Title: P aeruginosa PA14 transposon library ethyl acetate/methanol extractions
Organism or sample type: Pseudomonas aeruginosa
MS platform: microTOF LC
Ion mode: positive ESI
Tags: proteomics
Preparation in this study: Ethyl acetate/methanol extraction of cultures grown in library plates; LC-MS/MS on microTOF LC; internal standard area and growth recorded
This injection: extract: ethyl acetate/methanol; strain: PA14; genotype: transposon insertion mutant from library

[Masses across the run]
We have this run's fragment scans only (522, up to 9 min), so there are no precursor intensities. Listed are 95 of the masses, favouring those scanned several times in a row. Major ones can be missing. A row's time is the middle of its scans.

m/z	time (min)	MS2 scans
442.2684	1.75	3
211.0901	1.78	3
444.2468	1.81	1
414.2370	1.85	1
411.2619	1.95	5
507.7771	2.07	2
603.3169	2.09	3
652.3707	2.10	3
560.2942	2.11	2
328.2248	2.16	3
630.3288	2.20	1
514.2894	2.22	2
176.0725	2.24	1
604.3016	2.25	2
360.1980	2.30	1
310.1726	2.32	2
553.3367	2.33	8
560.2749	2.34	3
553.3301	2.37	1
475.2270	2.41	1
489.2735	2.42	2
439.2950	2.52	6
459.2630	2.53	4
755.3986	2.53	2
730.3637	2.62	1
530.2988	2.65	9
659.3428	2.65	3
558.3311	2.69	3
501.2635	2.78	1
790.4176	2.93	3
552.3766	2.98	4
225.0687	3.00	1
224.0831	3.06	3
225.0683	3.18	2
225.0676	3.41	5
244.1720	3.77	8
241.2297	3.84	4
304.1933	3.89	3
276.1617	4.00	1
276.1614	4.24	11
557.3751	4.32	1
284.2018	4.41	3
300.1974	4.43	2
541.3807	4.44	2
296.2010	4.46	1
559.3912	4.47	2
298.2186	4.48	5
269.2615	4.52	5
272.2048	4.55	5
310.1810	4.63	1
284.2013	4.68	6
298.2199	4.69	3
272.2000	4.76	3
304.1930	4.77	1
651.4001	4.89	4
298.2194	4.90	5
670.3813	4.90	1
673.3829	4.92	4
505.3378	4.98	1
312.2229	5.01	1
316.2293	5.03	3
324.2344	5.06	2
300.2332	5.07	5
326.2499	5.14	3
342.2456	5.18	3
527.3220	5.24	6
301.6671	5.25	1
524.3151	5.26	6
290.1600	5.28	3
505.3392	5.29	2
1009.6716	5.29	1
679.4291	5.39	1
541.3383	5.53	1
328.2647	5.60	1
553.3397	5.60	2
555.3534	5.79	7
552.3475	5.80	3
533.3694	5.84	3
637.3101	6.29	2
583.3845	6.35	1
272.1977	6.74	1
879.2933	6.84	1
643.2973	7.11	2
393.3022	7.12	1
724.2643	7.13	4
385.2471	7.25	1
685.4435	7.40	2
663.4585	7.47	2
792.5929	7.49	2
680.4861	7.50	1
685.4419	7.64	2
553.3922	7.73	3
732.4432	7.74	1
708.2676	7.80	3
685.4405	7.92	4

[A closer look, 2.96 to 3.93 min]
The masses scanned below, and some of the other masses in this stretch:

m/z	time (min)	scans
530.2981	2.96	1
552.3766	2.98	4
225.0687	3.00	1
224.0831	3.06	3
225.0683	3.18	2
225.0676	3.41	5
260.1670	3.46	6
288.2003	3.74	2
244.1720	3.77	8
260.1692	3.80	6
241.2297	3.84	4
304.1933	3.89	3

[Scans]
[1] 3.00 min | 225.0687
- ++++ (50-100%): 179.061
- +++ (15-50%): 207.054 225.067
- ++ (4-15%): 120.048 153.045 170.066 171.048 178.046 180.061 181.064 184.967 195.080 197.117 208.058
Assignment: Likely phenazine-1-carboxylic acid, O=C(O)c1cccc2nc3ccccc3nc12 (C13H8N2O2, [M+H]+). This scan alone may not settle the call.
Assigned peaks:
- 225.067 precursor
- 207.054 C13H7N2O+ loss of H2O
- 179.061 C12H7N2+ loss of CH2O2
Chance of each structure for C13H8N2O2 [M+H]+:
- phenazine-1-carboxylic acid, O=C(O)c1cccc2nc3ccccc3nc12 (0.71)
- none of these (0.29)

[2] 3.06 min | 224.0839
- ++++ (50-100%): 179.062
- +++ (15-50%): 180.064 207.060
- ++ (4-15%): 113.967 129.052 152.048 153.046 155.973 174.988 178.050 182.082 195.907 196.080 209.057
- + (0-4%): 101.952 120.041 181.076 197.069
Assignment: Probably not a sample metabolite as such: calcium adduct ion, CaC9H16N2O2+.

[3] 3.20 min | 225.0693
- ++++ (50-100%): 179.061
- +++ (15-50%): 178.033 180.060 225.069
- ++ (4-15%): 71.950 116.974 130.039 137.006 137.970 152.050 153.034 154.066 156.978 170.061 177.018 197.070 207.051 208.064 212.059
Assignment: Probably not a sample metabolite as such: calcium adduct ion, CaC9H15NO3+. This scan alone may not settle the call.

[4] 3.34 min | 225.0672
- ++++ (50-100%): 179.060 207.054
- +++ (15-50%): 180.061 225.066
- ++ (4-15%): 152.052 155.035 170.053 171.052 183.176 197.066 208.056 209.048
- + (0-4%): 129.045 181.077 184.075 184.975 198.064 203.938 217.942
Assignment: Likely phenazine-1-carboxylic acid, O=C(O)c1cccc2nc3ccccc3nc12 (C13H8N2O2, [M+H]+). This scan alone may not settle the call.
Assigned peaks:
- 225.066 precursor
- 207.054 C13H7N2O+ loss of H2O
- 179.060 C12H7N2+ loss of CH2O2
Chance of each structure for C13H8N2O2 [M+H]+:
- phenazine-1-carboxylic acid, O=C(O)c1cccc2nc3ccccc3nc12 (0.74)
- none of these (0.26)

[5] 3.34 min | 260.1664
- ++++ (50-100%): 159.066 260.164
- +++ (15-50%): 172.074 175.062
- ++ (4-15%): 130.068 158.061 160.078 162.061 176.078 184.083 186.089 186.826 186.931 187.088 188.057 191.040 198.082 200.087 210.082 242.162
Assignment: Best ion formula, uncertain: C16H22NO2+.
Assigned peaks:
- 260.164 precursor
- 186.089 C12H12NO+ loss of C4H10O
- 172.074 C11H10NO+ loss of C5H12O
- 158.061 C10H8NO+
Chance of each structure for C16H21NO2 [M+H]+:
- 2-(7-hydroxyheptyl)-1H-quinolin-4-one, O=c1cc(CCCCCCCO)[nH]c2ccccc12 (0.38)
- none of these (0.62)

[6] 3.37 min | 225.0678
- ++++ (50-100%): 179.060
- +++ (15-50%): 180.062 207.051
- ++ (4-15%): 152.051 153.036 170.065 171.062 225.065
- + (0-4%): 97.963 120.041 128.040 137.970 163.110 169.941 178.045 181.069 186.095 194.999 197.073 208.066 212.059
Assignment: Best structure, with high confidence: phenazine-1-carboxylic acid, O=C(O)c1cccc2nc3ccccc3nc12 (C13H8N2O2, [M+H]+). This scan alone may not settle the call.
Assigned peaks:
- 225.065 precursor
- 179.060 C12H7N2+ loss of CH2O2
- 152.051 C11H6N+ loss of C2H3NO2
Chance of each structure for C13H8N2O2 [M+H]+:
- phenazine-1-carboxylic acid, O=C(O)c1cccc2nc3ccccc3nc12 (0.93)
- none of these (0.07)

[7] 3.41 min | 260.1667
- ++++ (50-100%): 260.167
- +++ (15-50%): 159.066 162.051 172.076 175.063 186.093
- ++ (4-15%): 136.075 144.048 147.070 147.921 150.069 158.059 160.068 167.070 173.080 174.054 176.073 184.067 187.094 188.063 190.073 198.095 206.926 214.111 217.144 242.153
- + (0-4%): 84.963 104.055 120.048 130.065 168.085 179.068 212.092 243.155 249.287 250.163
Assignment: Probably not a sample metabolite as such: calcium adduct ion, CaC15H26N+.

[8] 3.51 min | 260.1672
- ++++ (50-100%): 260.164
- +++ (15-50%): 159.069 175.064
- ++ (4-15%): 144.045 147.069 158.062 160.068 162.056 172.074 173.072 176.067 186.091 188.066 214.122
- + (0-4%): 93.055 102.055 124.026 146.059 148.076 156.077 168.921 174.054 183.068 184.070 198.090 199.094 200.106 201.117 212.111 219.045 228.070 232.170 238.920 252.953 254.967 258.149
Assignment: Probably not a sample metabolite as such: calcium adduct ion, CaC15H26N+.

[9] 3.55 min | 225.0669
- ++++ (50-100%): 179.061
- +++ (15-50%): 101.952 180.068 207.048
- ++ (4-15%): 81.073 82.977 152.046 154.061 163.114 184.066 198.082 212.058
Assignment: Tentatively phenazine-1-carboxylic acid, O=C(O)c1cccc2nc3ccccc3nc12 (C13H8N2O2, [M+H]+).
Assigned peaks:
- 179.061 C12H7N2+ loss of CH2O2
Chance of each structure for C13H8N2O2 [M+H]+:
- phenazine-1-carboxylic acid, O=C(O)c1cccc2nc3ccccc3nc12 (0.67)
- phenazine-2-carboxylic acid, O=C(O)c1ccc2nc3ccccc3nc2c1 (0.03)
- none of these (0.30)

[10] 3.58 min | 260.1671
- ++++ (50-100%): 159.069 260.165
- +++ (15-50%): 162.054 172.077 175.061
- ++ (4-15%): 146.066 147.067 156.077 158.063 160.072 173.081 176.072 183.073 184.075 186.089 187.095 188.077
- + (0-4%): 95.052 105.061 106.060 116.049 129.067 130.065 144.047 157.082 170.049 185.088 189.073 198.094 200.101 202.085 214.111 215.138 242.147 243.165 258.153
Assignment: Probably not a sample metabolite as such: calcium adduct ion, CaC15H26N+.

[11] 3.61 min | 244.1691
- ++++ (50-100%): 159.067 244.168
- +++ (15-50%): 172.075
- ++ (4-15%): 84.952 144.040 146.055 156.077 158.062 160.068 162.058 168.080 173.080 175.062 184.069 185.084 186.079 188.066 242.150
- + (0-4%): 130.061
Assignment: Best ion formula, uncertain: C16H22NO+. This scan alone may not settle the call.
Assigned peaks:
- 244.168 precursor
- 172.075 C11H10NO+ loss of C5H12
- 158.062 C10H8NO+ loss of C6H14

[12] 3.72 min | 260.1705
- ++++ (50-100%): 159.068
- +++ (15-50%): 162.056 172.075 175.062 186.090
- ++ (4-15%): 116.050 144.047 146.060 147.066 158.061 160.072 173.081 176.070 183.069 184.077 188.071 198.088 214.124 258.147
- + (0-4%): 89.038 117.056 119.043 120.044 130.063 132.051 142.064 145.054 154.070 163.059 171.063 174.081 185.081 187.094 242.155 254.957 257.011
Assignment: Probably not a sample metabolite as such: calcium adduct ion, CaC15H26N+.

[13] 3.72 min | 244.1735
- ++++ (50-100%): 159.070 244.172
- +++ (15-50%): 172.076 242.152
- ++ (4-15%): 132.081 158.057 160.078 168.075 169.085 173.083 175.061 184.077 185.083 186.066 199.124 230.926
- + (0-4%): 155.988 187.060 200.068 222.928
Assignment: Best structure, with high confidence: HHQ, CCCCCCCc1cc(=O)c2ccccc2[nH]1 (C16H21NO, [M+H]+).

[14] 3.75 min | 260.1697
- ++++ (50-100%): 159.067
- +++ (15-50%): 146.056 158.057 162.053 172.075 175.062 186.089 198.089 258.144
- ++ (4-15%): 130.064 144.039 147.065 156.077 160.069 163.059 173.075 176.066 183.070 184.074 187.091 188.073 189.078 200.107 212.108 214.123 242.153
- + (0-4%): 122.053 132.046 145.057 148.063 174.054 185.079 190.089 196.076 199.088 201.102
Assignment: Probably not a sample metabolite as such: calcium adduct ion, CaC15H26N+.

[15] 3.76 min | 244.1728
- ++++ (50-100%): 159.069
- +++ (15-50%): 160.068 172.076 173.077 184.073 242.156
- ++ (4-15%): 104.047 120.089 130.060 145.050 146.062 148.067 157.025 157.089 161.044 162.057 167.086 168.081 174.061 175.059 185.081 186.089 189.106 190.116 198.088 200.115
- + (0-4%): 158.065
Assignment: Best ion formula, uncertain: C16H22NO+. This scan alone may not settle the call.
Assigned peaks:
- 172.076 C11H10NO+ loss of C5H12
- 167.086 C13H11+

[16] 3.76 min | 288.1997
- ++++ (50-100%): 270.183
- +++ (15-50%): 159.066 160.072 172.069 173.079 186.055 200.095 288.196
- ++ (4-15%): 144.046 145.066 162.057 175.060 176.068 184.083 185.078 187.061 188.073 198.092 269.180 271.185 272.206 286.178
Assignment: Best ion formula, uncertain: C18H26NO2+. This scan alone may not settle the call. Some main peaks are unassigned, so the spectrum may be mixed.

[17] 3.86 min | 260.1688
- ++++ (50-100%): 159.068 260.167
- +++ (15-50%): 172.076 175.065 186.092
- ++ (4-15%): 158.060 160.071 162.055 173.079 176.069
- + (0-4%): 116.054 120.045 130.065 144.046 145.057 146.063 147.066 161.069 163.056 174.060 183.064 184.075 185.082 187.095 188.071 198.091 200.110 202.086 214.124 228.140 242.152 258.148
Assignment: Probably not a sample metabolite as such: calcium adduct ion, CaC15H26N+.

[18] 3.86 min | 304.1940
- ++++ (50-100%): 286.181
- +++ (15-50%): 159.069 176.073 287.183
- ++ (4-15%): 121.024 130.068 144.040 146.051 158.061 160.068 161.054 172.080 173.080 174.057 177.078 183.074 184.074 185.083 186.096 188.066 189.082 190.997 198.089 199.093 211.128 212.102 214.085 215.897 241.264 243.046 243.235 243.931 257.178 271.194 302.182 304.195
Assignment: Best ion formula, uncertain: C18H26NO3+. This scan alone may not settle the call.
Assigned peaks:
- 286.181 C18H24NO2+ loss of H2O
- 174.057 C10H8NO2+
- 158.061 C10H8NO+

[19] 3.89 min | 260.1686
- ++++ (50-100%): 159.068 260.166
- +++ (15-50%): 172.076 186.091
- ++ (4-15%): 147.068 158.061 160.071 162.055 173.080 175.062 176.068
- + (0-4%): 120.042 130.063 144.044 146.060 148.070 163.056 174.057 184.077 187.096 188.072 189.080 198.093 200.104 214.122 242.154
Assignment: Probably not a sample metabolite as such: calcium adduct ion, CaC15H26N+.

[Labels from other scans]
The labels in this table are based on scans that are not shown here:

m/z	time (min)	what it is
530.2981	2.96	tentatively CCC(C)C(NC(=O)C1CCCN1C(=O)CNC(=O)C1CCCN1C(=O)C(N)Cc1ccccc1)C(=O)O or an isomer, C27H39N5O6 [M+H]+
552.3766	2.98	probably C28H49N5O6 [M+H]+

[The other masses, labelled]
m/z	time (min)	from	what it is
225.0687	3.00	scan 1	likely phenazine-1-carboxylic acid, C13H8N2O2 [M+H]+
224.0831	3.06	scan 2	probably a calcium adduct ion
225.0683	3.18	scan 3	probably a calcium adduct ion
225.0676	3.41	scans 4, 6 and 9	likely phenazine-1-carboxylic acid, C13H8N2O2 [M+H]+
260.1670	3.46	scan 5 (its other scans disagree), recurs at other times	tentatively C16H22NO2+ (perhaps background, or a peak's tail)
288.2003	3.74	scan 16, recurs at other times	tentatively C18H26NO2+ (the spectrum may be mixed) (perhaps background, or a peak's tail)
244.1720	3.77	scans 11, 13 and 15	likely HHQ, C16H21NO [M+H]+
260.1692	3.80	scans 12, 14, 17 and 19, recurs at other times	probably a calcium adduct ion (perhaps background, or a peak's tail)
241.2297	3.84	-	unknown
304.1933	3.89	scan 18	tentatively C18H26NO3+